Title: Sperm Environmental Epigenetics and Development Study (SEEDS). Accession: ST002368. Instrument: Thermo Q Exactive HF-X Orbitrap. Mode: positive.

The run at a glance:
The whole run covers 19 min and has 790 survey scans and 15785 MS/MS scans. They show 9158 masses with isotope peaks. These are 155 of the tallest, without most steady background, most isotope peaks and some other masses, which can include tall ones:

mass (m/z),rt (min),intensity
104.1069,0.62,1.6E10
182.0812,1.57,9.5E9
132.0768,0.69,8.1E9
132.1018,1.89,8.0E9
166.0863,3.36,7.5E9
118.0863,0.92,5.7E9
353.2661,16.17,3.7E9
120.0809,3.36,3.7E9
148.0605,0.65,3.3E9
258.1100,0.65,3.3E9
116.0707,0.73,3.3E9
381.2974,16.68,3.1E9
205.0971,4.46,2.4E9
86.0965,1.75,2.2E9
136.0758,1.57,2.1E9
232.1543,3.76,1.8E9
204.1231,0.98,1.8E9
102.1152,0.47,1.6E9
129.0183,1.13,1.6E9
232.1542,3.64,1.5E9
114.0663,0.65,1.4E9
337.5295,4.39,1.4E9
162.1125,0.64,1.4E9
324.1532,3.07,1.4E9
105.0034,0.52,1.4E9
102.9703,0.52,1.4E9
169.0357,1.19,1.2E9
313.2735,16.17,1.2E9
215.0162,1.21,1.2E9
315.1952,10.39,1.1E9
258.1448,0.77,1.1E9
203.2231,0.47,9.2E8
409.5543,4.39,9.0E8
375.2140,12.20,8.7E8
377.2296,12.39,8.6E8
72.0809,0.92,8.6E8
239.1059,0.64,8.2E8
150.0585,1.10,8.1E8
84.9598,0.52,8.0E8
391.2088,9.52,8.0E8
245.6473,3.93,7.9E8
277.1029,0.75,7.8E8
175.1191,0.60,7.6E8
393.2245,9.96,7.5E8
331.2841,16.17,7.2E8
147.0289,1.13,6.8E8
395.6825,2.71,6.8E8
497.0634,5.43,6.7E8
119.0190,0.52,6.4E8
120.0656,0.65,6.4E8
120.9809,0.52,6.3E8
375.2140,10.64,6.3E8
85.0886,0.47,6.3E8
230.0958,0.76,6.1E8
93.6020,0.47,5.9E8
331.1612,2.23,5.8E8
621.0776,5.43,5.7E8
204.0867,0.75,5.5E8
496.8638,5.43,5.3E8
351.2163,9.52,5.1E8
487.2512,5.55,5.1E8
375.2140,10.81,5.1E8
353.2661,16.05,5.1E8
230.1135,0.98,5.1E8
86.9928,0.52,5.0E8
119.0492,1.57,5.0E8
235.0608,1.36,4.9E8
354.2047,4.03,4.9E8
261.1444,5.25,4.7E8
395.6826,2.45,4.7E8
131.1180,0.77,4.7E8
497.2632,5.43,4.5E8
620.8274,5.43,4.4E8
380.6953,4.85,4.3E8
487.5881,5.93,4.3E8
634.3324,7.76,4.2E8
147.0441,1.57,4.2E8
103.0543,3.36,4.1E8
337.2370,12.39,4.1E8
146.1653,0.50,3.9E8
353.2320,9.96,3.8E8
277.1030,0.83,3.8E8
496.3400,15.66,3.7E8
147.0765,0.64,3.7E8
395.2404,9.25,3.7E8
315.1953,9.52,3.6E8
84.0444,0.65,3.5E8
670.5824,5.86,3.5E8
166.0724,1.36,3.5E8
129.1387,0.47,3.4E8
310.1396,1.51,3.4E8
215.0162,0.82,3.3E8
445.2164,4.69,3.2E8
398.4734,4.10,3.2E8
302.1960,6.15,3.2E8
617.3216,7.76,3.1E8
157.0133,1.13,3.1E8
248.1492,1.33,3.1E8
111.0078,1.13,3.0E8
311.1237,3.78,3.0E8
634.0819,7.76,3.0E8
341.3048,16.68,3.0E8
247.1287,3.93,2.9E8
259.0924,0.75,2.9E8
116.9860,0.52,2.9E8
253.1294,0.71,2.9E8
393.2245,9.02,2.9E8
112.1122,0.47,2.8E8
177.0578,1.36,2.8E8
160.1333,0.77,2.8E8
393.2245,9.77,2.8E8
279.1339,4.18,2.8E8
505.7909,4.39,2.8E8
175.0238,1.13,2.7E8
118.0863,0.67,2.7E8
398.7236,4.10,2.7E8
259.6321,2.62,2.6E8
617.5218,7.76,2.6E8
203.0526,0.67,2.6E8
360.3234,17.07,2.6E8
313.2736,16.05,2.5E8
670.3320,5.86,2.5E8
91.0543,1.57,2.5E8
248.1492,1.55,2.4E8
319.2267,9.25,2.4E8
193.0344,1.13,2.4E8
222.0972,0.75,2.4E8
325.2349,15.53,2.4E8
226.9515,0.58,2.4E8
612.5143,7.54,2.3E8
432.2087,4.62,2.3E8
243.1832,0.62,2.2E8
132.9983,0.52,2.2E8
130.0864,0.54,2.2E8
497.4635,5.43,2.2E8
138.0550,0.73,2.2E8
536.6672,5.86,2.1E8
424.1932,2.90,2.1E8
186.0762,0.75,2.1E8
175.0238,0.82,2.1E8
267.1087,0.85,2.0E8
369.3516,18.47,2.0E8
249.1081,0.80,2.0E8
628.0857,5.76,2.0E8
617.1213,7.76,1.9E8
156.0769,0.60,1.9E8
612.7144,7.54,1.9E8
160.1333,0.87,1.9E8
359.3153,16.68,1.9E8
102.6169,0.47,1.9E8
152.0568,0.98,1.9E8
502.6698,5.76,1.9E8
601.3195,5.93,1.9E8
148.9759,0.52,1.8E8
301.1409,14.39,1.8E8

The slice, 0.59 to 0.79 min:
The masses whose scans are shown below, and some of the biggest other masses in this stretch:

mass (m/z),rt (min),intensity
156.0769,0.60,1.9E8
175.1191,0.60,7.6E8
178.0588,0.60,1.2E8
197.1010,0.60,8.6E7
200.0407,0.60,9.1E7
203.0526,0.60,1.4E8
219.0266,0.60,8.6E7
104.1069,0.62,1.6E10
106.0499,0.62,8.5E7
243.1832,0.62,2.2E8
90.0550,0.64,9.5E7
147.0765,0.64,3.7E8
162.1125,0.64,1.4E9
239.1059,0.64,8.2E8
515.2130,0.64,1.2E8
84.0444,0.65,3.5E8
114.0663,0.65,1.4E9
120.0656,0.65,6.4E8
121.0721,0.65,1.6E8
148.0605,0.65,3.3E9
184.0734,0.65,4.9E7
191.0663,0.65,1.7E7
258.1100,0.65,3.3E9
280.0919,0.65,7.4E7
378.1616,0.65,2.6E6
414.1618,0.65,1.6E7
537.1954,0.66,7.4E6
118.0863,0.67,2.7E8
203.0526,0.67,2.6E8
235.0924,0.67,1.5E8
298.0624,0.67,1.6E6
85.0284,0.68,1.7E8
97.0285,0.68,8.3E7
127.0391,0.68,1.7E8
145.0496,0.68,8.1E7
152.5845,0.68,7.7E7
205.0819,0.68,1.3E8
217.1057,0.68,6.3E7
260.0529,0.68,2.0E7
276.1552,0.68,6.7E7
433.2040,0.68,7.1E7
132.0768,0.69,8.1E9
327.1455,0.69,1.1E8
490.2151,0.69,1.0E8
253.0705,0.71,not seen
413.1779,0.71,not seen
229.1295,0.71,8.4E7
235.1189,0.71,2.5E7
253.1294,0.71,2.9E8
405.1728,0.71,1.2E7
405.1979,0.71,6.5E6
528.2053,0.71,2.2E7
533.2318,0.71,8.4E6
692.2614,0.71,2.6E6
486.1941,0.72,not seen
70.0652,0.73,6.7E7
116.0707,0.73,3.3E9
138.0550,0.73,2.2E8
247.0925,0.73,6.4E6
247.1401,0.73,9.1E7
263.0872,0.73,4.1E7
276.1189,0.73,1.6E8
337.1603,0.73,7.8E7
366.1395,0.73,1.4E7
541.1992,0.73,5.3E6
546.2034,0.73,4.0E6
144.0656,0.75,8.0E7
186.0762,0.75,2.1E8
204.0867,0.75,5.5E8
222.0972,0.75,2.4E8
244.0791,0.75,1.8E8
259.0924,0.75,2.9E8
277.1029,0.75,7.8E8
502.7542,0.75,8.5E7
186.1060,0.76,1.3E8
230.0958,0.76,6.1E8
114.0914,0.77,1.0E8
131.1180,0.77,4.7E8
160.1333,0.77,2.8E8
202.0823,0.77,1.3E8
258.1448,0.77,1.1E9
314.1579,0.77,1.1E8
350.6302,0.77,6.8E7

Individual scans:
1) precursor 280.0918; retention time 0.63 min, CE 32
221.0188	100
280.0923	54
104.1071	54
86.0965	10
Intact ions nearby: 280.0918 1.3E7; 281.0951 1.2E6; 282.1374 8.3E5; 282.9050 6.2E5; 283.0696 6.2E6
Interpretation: [M+Na]+ of C8H20NO6P, probably Glycero-3-phosphocholine, C[N+](C)(C)CCOP(=O)([O-])OCC(O)CO.
Ranked candidates for C8H20NO6P [M+Na]+: Glycero-3-phosphocholine, C[N+](C)(C)CCOP(=O)([O-])OCC(O)CO: 80%; none of these: 20%
Annotated peaks: 280.0923 precursor; 221.0188 C5H11NaO6P+ from *CCOP(=O)([O-])OCC(O)CO; 104.1071 C5H14NO+ choline; 86.0965 C5H12N+

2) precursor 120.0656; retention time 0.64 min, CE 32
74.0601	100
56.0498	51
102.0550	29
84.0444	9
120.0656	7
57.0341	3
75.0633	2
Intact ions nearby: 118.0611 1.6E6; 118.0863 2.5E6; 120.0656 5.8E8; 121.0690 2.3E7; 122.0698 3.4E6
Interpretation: Likely formula C4H9NO3 ([M+H]+, ion C4H10NO3+).
Ranked candidates for C4H9NO3 [M+H]+: threonine, CC(O)C(N)C(=O)O: 16%; none of these: 84%
Annotated peaks: 120.0656 precursor; 102.0550 C4H8NO2+ (loss of H2O); 84.0444 C4H6NO+ (loss of 2 H2O); 74.0601 C3H8NO+ (loss of CH2O2); 56.0498 C3H6N+ (loss of CH2O2 + H2O)

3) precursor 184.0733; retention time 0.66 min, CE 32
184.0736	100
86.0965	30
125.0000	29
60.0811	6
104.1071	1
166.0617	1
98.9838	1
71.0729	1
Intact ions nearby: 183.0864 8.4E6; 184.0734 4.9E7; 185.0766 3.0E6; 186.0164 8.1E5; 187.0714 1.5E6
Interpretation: Ion formula C7H15KNO2+; adduct and structure open. Another ion of the same compound would help confirm this.
Annotated peaks: 184.0736 precursor; 125.0000 C4H6KO2+ (loss of C3H9N); 104.1071 C5H14NO+ (loss of C2HKO); 86.0965 C5H12N+ (loss of C2H3KO2); 60.0811 C3H10N+

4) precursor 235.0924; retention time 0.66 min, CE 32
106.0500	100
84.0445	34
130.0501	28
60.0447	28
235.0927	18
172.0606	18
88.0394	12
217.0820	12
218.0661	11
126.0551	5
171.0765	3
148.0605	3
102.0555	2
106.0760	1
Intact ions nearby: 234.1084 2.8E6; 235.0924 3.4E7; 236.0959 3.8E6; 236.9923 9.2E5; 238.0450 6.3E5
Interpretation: [M+H]+ of C8H14N2O6, probably NC(CCC(=O)NC(CO)C(=O)O)C(=O)O.
Ranked candidates for C8H14N2O6 [M+H]+: NC(CCC(=O)NC(CO)C(=O)O)C(=O)O: 77%; none of these: 23%
Annotated peaks: 235.0927 precursor; 218.0661 C8H12NO6+ (loss of NH3); 217.0820 C8H13N2O5+ (loss of H2O); 172.0606 C7H10NO4+ (loss of CH5NO2); 130.0501 C5H8NO3+ from *C(=O)CCC(N)C(=O)O; 126.0551 C6H8NO2+; 106.0500 C3H8NO3+; 88.0394 C3H6NO2+; 84.0445 C4H6NO+; 60.0447 C2H6NO+

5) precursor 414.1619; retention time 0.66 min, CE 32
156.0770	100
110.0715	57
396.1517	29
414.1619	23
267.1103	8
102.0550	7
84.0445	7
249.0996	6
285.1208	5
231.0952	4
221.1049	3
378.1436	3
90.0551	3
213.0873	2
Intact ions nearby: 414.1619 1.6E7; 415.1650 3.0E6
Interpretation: [M+H]+ of C16H23N5O8; a weak lead is NC(CCC(=O)O)C(=O)NC(CCC(=O)O)C(=O)NC(Cc1cnc[nH]1)C(=O)O or something close to it. Class: Polypeptides.
Annotated peaks: 414.1619 precursor; 396.1517 C16H22N5O7+ (loss of H2O); 156.0770 C6H10N3O2+; 110.0715 C5H8N3+; 102.0550 C4H8NO2+; 84.0445 C4H6NO+

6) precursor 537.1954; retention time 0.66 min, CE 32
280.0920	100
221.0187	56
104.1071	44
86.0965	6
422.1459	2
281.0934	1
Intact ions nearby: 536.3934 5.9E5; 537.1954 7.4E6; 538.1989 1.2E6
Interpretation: Ion formula C16H40N2NaO12P2+; adduct and structure open.
Annotated peaks: 280.0920 C8H20NNaO6P+; 104.1071 C5H14NO+; 86.0965 C5H12N+

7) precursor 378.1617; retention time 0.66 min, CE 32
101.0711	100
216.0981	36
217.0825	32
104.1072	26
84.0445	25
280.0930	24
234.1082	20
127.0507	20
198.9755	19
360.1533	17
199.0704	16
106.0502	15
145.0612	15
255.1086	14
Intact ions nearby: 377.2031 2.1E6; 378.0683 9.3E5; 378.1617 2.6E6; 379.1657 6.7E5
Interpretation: Ion formula probably C13H24N5O8+.
Annotated peaks: 280.0930 C12H14N3O5+; 234.1082 C8H16N3O5+; 217.0825 C8H13N2O5+; 216.0981 C8H14N3O4+; 199.0704 C6H9N5O3+•; 145.0612 C5H9N2O3+; 127.0507 C5H7N2O2+; 106.0502 C3H8NO3+; 104.1072 C5H14NO+; 101.0711 C4H9N2O+; 84.0445 C4H6NO+

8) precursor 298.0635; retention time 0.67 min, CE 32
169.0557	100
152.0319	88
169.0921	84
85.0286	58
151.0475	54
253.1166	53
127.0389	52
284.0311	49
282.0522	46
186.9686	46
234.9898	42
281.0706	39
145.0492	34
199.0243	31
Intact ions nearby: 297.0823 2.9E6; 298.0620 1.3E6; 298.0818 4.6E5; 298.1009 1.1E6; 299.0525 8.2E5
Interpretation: By mass alone: 85.0286 C4H5O2+. The spectrum may be mixed.

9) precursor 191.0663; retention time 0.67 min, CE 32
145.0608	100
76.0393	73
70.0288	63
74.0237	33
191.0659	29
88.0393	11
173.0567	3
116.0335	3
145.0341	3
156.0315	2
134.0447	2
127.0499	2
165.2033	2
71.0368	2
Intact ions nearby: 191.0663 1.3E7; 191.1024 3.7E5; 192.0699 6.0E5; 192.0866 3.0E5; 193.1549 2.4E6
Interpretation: Ion formula C6H11N2O5+; adduct and structure open.
Annotated peaks: 191.0659 precursor; 145.0608 C5H9N2O3+ (loss of CH2O2); 88.0393 C3H6NO2+; 76.0393 C2H6NO2+; 74.0237 C2H4NO2+; 70.0288 C3H4NO+

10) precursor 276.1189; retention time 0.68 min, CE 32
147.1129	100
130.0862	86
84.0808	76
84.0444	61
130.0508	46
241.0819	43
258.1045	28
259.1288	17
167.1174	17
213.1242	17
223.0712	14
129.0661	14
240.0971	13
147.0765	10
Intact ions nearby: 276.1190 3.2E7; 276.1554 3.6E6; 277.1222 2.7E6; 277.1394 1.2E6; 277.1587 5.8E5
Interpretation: Likely formula C10H17N3O6 ([M+H]+, ion C10H18N3O6+).
Annotated peaks: 241.0819 C10H13N2O5+ (loss of H2O + NH3); 240.0971 C10H14N3O4+ (loss of 2 H2O); 223.0712 C10H11N2O4+ (loss of 2 H2O + NH3); 167.1174 C9H15N2O+; 147.1129 C6H15N2O2+; 147.0765 C5H11N2O3+; 130.0862 C6H12NO2+; 130.0508 C5H8NO3+; 129.0661 C5H9N2O2+; 84.0808 C5H10N+; 84.0444 C4H6NO+

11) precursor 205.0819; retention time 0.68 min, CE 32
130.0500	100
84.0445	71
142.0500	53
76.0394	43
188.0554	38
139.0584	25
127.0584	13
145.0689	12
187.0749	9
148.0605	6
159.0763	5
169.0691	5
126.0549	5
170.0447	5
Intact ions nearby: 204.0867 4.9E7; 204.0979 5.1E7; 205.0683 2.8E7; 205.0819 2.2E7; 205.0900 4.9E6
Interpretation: Likely formula C7H12N2O5 ([M+H]+, ion C7H13N2O5+).
Ranked candidates for C7H12N2O5 [M+H]+: Glutamylglycine, NC(CCC(=O)NCC(=O)O)C(=O)O: 24%; glycyl-glutamate, NCC(=O)NC(CCC(=O)O)C(=O)O: 9%; none of these: 67%
Annotated peaks: 188.0554 C7H10NO5+ (loss of NH3); 170.0447 C7H8NO4+ (loss of H2O + NH3); 159.0763 C6H11N2O3+ (loss of CH2O2); 148.0605 C5H10NO4+ (loss of C2H3NO); 142.0500 C6H8NO3+ (loss of CH5NO2); 130.0500 C5H8NO3+ (loss of C2H5NO2); 126.0549 C6H8NO2+ (loss of CH5NO3); 84.0445 C4H6NO+; 76.0394 C2H6NO2+

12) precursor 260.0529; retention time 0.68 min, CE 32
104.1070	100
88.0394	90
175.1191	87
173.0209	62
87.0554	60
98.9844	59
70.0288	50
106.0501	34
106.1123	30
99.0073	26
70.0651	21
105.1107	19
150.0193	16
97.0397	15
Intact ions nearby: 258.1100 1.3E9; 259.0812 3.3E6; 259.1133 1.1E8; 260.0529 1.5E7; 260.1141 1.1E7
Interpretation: Likely formula C6H14NO8P ([M+H]+, ion C6H15NO8P+).
Ranked candidates for C6H14NO8P [M+H]+: glycero-3-phosphoserine, NC(COP(=O)(O)OCC(O)CO)C(=O)O: 48%; NC(COP(=O)(O)OC(CO)CO)C(=O)O: 8%; none of these: 44%
Annotated peaks: 173.0209 C3H10O6P+ (loss of C3H5NO2); 106.0501 C3H8NO3+; 104.1070 C5H14NO+; 99.0073 C4H3O3+; 98.9844 H4O4P+; 88.0394 C3H6NO2+; 70.0651 C4H8N+; 70.0288 C3H4NO+

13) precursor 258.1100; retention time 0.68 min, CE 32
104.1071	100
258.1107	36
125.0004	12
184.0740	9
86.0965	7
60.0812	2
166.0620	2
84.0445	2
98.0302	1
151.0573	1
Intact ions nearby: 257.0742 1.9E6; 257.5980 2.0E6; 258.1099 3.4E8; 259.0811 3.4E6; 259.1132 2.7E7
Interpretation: Elutes with scan 1, and together they fit one molecule, C8H20NO6P, as [M+Na]+ there and [M+H]+ here. C8H20NO6P, seen as [M+H]+. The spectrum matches Glycero-3-phosphocholine, [N+](C)(C)(C)CCOP(=O)([O-])OCC(O)CO (MSI level 2).
Annotated peaks: 258.1107 precursor; 184.0740 C5H15NO4P+ (loss of C3H6O2); 125.0004 C2H6O4P+; 104.1071 C5H14NO+; 86.0965 C5H12N+; 60.0812 C3H10N+

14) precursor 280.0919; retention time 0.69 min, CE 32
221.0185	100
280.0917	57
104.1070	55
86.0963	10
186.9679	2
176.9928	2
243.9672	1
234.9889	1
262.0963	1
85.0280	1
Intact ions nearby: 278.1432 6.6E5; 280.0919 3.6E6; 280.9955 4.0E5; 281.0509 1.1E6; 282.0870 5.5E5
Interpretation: [M+Na]+ of C8H20NO6P, probably Glycero-3-phosphocholine, C[N+](C)(C)CCOP(=O)([O-])OCC(O)CO.
Ranked candidates for C8H20NO6P [M+Na]+: Glycero-3-phosphocholine, C[N+](C)(C)CCOP(=O)([O-])OCC(O)CO: 80%; none of these: 20%
Annotated peaks: 280.0917 precursor; 221.0185 C5H11NaO6P+ from *CCOP(=O)([O-])OCC(O)CO; 104.1070 C5H14NO+ choline; 86.0963 C5H12N+

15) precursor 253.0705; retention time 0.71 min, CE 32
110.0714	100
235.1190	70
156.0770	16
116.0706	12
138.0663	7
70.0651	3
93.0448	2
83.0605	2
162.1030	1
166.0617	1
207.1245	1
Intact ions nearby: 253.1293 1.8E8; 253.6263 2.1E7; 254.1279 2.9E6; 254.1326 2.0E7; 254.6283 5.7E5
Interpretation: By mass alone: 156.0770 C6H10N3O2+, 138.0663 C6H8N3O+, 116.0706 C5H10NO2+, 110.0714 C5H8N3+. Possible markers: 110.0714 (histidine immonium).

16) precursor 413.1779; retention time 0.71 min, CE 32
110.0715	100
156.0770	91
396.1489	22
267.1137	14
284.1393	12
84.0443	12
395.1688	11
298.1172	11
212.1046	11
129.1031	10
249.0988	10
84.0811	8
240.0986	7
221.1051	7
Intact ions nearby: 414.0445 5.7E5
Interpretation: Likely formula C16H24N6O7 ([M+H]+, ion C16H25N6O7+).
Ranked candidates for C16H24N6O7 [M+H]+: NC(=O)CCC(NC(=O)C(N)CCC(=O)O)C(=O)NC(Cc1cnc[nH]1)C(=O)O: 7%; NC(=O)CCC(N)C(=O)NC(CCC(=O)O)C(=O)NC(Cc1cnc[nH]1)C(=O)O: 5%; none of these: 88%
Annotated peaks: 395.1688 C16H23N6O6+ (loss of H2O); 284.1393 C14H16N6O+•; 249.0988 C11H13N4O3+; 240.0986 C10H14N3O4+; 212.1046 C11H16O4+•; 156.0770 C6H10N3O2+; 129.1031 C6H13N2O+; 110.0715 C5H8N3+; 84.0811 C5H10N+; 84.0443 C4H6NO+

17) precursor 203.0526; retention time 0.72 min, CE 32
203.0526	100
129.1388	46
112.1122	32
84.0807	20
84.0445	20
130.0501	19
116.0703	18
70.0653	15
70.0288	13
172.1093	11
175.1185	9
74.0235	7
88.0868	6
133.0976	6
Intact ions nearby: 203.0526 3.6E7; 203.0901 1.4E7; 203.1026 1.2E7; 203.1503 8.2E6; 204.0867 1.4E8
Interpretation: By mass alone: 130.0501 C5H8NO3+, 84.0445 C4H6NO+, 74.0235 C2H4NO2+, 70.0288 C3H4NO+. Possible markers: 84.0445 (glutamate or glutamine fragment). The spectrum may be mixed.

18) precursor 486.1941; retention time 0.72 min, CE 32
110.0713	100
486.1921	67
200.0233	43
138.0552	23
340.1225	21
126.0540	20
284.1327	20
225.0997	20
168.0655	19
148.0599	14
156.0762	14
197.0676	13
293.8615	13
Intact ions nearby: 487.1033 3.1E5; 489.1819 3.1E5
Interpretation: Ion formula probably C18H28N7O9+. Another ion of the same compound would help confirm this.
Annotated peaks: 486.1921 precursor; 225.0997 C11H15NO4+•; 197.0676 C7H9N4O3+; 168.0655 C8H10NO3+; 156.0762 C6H10N3O2+; 148.0599 C5H10NO4+; 138.0552 C7H8NO2+; 126.0540 C4H6N4O+•; 110.0713 C5H8N3+

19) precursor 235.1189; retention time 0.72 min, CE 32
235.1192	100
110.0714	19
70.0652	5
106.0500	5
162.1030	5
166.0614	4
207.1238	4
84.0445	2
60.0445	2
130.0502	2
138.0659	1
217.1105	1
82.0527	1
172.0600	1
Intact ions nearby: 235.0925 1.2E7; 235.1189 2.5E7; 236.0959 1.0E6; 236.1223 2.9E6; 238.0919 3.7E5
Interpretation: Tentative: Cyclo(his-pro) (C11H14N4O2, [M+H]+), O=C1NC(Cc2cnc[nH]2)C(=O)N2CCCC12, or a close isomer.
Annotated peaks: 235.1192 precursor; 207.1238 C10H15N4O+ (loss of CO); 166.0614 C7H8N3O2+ (loss of C4H7N); 162.1030 C9H12N3+ (loss of C2H3NO2); 138.0659 C6H8N3O+ (loss of C5H7NO); 110.0714 C5H8N3+; 70.0652 C4H8N+

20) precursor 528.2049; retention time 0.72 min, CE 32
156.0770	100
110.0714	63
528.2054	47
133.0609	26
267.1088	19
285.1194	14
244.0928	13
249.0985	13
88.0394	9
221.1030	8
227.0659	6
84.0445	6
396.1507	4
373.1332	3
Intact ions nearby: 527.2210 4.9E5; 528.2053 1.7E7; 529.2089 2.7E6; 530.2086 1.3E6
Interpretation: Likely formula C20H29N7O10 ([M+H]+, ion C20H30N7O10+).
Ranked candidates for C20H29N7O10 [M+H]+: NC(=O)CCC(NC(=O)C(N)CC(=O)O)C(=O)NC(CCC(=O)O)C(=O)NC(Cc1cnc[nH]1)C(=O)O (in silico): 21%; none of these: 79%
Annotated peaks: 528.2054 precursor; 396.1507 C16H22N5O7+; 285.1194 C11H17N4O5+; 267.1088 C11H15N4O4+; 249.0985 C11H13N4O3+; 244.0928 C9H14N3O5+; 227.0659 C9H11N2O5+; 156.0770 C6H10N3O2+; 133.0609 C4H9N2O3+; 110.0714 C5H8N3+; 88.0394 C3H6NO2+; 84.0445 C4H6NO+

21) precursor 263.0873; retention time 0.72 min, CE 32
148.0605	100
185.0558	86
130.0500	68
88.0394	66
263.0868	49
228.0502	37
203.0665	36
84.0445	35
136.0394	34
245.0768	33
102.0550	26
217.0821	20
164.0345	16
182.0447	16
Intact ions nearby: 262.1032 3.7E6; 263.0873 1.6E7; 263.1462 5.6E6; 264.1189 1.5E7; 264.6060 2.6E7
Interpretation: Ion formula C9H15N2O7+; adduct and structure open. Class: Carboxylic acids and derivatives.
Annotated peaks: 263.0868 precursor; 245.0768 C9H13N2O6+ (loss of H2O); 228.0502 C9H10NO6+ (loss of H2O + NH3); 217.0821 C8H13N2O5+ (loss of CH2O2); 203.0665 C7H11N2O5+ (loss of C2H4O2); 185.0558 C7H9N2O4+ (loss of C2H6O3); 182.0447 C8H8NO4+; 164.0345 C8H6NO3+; 148.0605 C5H10NO4+; 136.0394 C7H6NO2+; 130.0500 C5H8NO3+; 102.0550 C4H8NO2+; 88.0394 C3H6NO2+; 84.0445 C4H6NO+

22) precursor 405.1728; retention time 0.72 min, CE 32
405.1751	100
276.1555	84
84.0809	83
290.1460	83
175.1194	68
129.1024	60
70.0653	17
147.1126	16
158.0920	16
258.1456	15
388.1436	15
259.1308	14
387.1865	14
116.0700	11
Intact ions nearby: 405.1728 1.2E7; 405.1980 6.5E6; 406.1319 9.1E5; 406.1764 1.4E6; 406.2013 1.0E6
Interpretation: Likely formula C14H24N6O8 ([M+H]+, ion C14H25N6O8+). Class: Polypeptides.
Ranked candidates for C14H24N6O8 [M+H]+: aspartylaspartylarginine, NC(N)=NCCCC(NC(=O)C(CC(=O)O)NC(=O)C(N)CC(=O)O)C(=O)O: 48%; none of these: 52%
Annotated peaks: 405.1751 precursor; 290.1460 C10H20N5O5+; 276.1555 C11H22N3O5+; 259.1308 C12H15N6O+; 258.1456 C11H20N3O4+; 175.1194 C6H15N4O2+; 158.0920 C6H12N3O2+; 147.1126 C6H15N2O2+; 129.1024 C6H13N2O+; 116.0700 C5H10NO2+; 84.0809 C5H10N+; 70.0653 C4H8N+

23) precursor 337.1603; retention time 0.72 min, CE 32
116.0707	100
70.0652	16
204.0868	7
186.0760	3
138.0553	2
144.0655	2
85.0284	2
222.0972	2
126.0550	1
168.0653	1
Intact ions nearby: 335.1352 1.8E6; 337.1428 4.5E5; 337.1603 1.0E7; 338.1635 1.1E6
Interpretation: Ion formula probably C13H25N2O8+.
Ranked candidates for C13H24N2O8 [M+H]+: CC(=O)NC1C(O)OC(CO)C(O)C1OC(C)CNCC(=O)O: 43%; none of these: 57%
Annotated peaks: 204.0868 C8H14NO5+; 116.0707 C5H10NO2+; 70.0652 C4H8N+

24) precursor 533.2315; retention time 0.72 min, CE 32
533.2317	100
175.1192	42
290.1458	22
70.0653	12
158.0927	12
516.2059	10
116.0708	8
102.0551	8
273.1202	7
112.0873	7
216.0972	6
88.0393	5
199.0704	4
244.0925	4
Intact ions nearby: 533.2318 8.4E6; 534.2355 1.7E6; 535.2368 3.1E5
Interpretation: Likely formula C19H32N8O10 ([M+H]+, ion C19H33N8O10+).
Annotated peaks: 533.2317 precursor; 516.2059 C19H30N7O10+ (loss of NH3); 290.1458 C10H20N5O5+; 244.0925 C9H14N3O5+; 216.0972 C8H14N3O4+; 199.0704 C6H9N5O3+•; 175.1192 C6H15N4O2+; 158.0927 C6H12N3O2+; 116.0708 C5H10NO2+; 112.0873 C5H10N3+; 102.0551 C4H8NO2+; 88.0393 C3H6NO2+; 70.0653 C4H8N+

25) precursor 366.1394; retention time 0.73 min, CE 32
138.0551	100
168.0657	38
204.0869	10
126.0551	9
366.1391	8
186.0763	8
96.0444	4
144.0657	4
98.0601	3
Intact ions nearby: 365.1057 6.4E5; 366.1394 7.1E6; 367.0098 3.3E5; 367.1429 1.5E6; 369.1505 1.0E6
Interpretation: Ion formula C14H24NO10+; adduct and structure open.
Annotated peaks: 366.1391 precursor; 204.0869 C8H14NO5+; 186.0763 C8H12NO4+; 168.0657 C8H10NO3+; 138.0551 C7H8NO2+; 126.0551 C6H8NO2+; 96.0444 C5H6NO+

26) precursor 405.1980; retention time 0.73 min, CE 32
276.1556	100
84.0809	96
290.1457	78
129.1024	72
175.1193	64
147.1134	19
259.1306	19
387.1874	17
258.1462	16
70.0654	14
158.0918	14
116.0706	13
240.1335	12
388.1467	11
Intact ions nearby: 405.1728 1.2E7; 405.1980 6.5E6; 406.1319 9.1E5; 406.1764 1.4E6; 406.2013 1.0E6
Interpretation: Likely formula C16H28N4O8 ([M+H]+, ion C16H29N4O8+).
Annotated peaks: 387.1874 C16H27N4O7+ (loss of H2O); 276.1556 C11H22N3O5+; 240.1335 C11H18N3O3+; 175.1193 C6H15N4O2+; 158.0918 C6H12N3O2+; 147.1134 C6H15N2O2+; 129.1024 C6H13N2O+; 116.0706 C5H10NO2+; 84.0809 C5H10N+; 70.0654 C4H8N+

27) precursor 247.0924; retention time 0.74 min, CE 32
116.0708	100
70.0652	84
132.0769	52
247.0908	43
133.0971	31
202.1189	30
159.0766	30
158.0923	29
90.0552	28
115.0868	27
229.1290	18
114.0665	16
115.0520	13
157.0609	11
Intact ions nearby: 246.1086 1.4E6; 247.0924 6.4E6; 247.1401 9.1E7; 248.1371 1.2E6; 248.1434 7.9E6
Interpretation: Ion formula probably C9H15N2O6+. The spectrum may be mixed.
Ranked candidates: NC(=O)CC(NC1OC(CO)C(O)C1O)C(=O)O as [M+H-H2O]+: 9%; 5,6-Dihydrouridine, O=C1CCN(C2OC(CO)C(O)C2O)C(=O)N1 as [M+H]+: 8%; none of these: 83%
Annotated peaks: 247.0908 precursor; 159.0766 C6H11N2O3+ (loss of C3H4O3); 157.0609 C6H9N2O3+ (loss of C3H6O3); 133.0971 C5H13N2O2+; 116.0708 C5H10NO2+; 115.0868 C5H11N2O+; 90.0552 C3H8NO2+; 70.0652 C4H8N+

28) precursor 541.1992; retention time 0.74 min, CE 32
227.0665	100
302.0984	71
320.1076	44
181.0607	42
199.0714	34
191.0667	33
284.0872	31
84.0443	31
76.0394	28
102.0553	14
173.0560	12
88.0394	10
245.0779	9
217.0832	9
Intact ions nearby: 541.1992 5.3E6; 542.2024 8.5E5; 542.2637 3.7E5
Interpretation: Likely formula C18H30N8O10 ([M+Na]+, ion C18H30N8NaO10+). Another ion of the same compound would help confirm this.
Annotated peaks: 227.0665 C9H11N2O5+; 191.0667 C6H11N2O5+; 181.0607 C8H9N2O3+; 173.0560 C6H9N2O4+; 102.0553 C4H8NO2+; 88.0394 C3H6NO2+; 84.0443 C4H6NO+; 76.0394 C2H6NO2+

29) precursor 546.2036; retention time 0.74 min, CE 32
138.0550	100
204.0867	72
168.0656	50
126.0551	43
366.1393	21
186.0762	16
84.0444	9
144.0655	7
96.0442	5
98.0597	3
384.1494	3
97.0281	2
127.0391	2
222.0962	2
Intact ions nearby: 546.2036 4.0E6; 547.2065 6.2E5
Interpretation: [M+H]+ of C20H35NO16; a weak lead is beta-Galp-(1->4)-Glcp-(1->3)-GalpNAc, CC(=O)NC1C(O)OC(CO)C(O)C1OC1OC(CO)C(OC2OC(CO)C(O)C(O)C2O)C(O)C1O or something close to it.
Annotated peaks: 366.1393 C14H24NO10+; 204.0867 C8H14NO5+; 186.0762 C8H12NO4+; 168.0656 C8H10NO3+; 144.0655 C6H10NO3+; 138.0550 C7H8NO2+; 126.0551 C6H8NO2+; 96.0442 C5H6NO+; 84.0444 C4H6NO+

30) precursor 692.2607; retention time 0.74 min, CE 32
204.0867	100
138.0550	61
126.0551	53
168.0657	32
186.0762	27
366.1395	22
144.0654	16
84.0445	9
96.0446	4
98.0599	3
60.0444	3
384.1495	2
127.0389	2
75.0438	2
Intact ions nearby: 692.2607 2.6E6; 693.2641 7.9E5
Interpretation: [M+H]+ of C26H45NO20; a weak lead is alpha-Galp-(1->4)-[alpha-Fucp-(1->2)]-Galp-(1->4)-GlcpNAc, CC(=O)NC1C(O)OC(CO)C(OC2OC(CO)C(OC3OC(CO)C(O)C(O)C3O)C(O)C2OC2OC(C)C(O)C(O)C2O)C1O or something close to it.
Annotated peaks: 366.1395 C14H24NO10+; 204.0867 C8H14NO5+; 186.0762 C8H12NO4+; 168.0657 C8H10NO3+; 144.0654 C6H10NO3+; 138.0550 C7H8NO2+; 126.0551 C6H8NO2+; 84.0445 C4H6NO+

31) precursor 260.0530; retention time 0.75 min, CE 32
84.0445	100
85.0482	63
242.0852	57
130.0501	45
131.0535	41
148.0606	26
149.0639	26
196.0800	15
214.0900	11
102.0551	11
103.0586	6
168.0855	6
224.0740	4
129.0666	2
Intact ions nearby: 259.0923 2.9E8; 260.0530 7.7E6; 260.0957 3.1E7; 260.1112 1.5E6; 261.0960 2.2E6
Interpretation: Ion formula C6H15NO8P+; adduct and structure open. This scan alone may not settle the call. The spectrum may be mixed.

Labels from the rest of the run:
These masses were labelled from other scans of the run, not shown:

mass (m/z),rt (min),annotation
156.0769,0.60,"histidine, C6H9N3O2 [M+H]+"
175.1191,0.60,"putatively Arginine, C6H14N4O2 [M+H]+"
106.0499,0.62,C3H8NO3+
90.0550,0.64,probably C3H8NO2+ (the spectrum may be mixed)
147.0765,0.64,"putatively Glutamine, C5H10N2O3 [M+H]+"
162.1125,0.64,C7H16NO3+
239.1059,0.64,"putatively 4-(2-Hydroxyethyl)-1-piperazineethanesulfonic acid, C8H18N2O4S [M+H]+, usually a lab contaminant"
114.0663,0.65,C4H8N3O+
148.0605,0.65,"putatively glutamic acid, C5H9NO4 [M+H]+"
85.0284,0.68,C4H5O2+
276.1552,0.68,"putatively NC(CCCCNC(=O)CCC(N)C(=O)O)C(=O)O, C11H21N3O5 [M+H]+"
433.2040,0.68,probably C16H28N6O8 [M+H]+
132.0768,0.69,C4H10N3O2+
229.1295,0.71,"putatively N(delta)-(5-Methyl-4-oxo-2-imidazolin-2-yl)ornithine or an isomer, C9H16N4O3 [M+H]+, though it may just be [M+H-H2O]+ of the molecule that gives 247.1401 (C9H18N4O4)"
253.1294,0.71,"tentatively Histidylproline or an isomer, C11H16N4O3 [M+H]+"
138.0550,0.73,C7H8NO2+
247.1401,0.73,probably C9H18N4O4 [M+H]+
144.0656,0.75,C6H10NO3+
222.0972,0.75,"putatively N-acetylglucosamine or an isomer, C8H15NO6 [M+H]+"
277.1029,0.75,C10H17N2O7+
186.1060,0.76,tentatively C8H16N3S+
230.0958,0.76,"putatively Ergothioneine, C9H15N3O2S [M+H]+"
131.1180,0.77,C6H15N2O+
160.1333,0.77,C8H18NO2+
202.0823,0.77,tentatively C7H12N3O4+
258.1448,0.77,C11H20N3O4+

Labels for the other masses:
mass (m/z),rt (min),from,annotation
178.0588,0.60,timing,probably [M+Na]+ of the molecule that gives 156.0769 (histidine)
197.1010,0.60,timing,probably [M+Na]+ of the molecule that gives 175.1191 (putatively Arginine)
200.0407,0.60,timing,probably [M+2Na-H]+ of the molecule that gives 156.0769 (histidine)
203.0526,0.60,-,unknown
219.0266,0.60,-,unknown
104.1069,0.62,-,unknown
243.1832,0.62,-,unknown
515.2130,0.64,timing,probably [2M+H]+ of the molecule that gives 258.1100 (putatively Glycero-3-phosphocholine)
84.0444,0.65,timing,probably [M+H-2H2O]+ of the molecule that gives 120.0656 (C4H9NO3)
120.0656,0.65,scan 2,probably C4H9NO3 [M+H]+
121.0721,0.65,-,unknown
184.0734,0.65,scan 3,probably C7H15KNO2+
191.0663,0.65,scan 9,C6H11N2O5+
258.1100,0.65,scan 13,"putatively Glycero-3-phosphocholine, C8H20NO6P [M+H]+"
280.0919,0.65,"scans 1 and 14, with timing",probably [M+Na]+ of the molecule that gives 258.1100 (putatively Glycero-3-phosphocholine)
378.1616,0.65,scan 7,tentatively C13H24N5O8+
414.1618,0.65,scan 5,"tentatively NC(CCC(=O)O)C(=O)NC(CCC(=O)O)C(=O)NC(Cc1cnc[nH]1)C(=O)O or an isomer, C16H23N5O8 [M+H]+"
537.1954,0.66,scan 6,C16H40N2NaO12P2+
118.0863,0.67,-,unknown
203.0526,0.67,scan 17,unknown
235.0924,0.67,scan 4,"likely NC(CCC(=O)NC(CO)C(=O)O)C(=O)O, C8H14N2O6 [M+H]+"
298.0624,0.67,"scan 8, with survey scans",probably an isotope peak of 296.0659
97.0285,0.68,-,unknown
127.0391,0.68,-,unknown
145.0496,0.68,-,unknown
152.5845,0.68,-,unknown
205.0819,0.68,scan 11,probably C7H12N2O5 [M+H]+
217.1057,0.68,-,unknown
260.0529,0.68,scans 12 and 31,probably C6H14NO8P [M+H]+
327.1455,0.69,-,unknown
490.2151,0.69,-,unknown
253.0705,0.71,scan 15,unknown
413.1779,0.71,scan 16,"probably C16H24N6O7 [M+H]+ (not in the survey scan, so doubtful)"
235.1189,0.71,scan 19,"tentatively Cyclo(his-pro) or an isomer, C11H14N4O2 [M+H]+"
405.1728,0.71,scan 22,probably C14H24N6O8 [M+H]+
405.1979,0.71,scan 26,probably C16H28N4O8 [M+H]+
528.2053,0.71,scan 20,probably C20H29N7O10 [M+H]+
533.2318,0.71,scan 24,probably C19H32N8O10 [M+H]+
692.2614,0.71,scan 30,"tentatively alpha-Galp-(1->4)-[alpha-Fucp-(1->2)]-Galp-(1->4)-GlcpNAc or an isomer, C26H45NO20 [M+H]+"
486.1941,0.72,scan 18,"tentatively C18H28N7O9+ (not in the survey scan, so doubtful)"
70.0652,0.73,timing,probably an in-source fragment of the molecule that gives 337.1603 (tentatively C13H25N2O8+)
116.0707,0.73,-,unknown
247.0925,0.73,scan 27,tentatively C9H15N2O6+ (the spectrum may be mixed)
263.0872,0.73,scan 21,C9H15N2O7+
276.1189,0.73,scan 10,probably C10H17N3O6 [M+H]+
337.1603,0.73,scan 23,tentatively C13H25N2O8+
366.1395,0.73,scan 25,C14H24NO10+
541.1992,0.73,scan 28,probably C18H30N8O10 [M+Na]+
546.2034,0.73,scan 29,"tentatively beta-Galp-(1->4)-Glcp-(1->3)-GalpNAc or an isomer, C20H35NO16 [M+H]+"
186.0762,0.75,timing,probably [M+H-2H2O]+ of the molecule that gives 222.0972 (putatively N-acetylglucosamine or an isomer)
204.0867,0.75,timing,probably [M+H-H2O]+ of the molecule that gives 222.0972 (putatively N-acetylglucosamine or an isomer)
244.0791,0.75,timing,probably [M+Na]+ of the molecule that gives 222.0972 (putatively N-acetylglucosamine or an isomer)
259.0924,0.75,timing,probably [M+H-NH3]+ of the molecule that gives 276.1189 (C10H17N3O6)
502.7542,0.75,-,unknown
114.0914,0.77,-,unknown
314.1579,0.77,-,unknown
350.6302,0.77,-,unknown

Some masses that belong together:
- At 0.60 min, 2 masses probably come from one molecule, putatively Arginine (C6H14N4O2): 175.1191 [M+H]+ and 197.1010 [M+Na]+.
- At 0.60 min, 3 masses probably come from one molecule, histidine (C6H9N3O2): 156.0769 [M+H]+, 178.0588 [M+Na]+ and 200.0407 [M+2Na-H]+.
- At 0.65 min, 3 masses probably come from one molecule, putatively Glycero-3-phosphocholine (C8H20NO6P): 258.1100 [M+H]+, 280.0919 [M+Na]+ and 515.2130 [2M+H]+.
- At 0.65 min, 2 masses probably come from one molecule, C4H9NO3: 120.0656 [M+H]+ and 84.0444 [M+H-2H2O]+.
- At 0.73 min, 2 masses probably come from one molecule, C10H17N3O6: 276.1189 [M+H]+ and 259.0924 [M+H-NH3]+.
- At 0.75 min, 4 masses probably come from one molecule, putatively N-acetylglucosamine or an isomer (C8H15NO6): 222.0972 [M+H]+, 244.0791 [M+Na]+, 204.0867 [M+H-H2O]+ and 186.0762 [M+H-2H2O]+.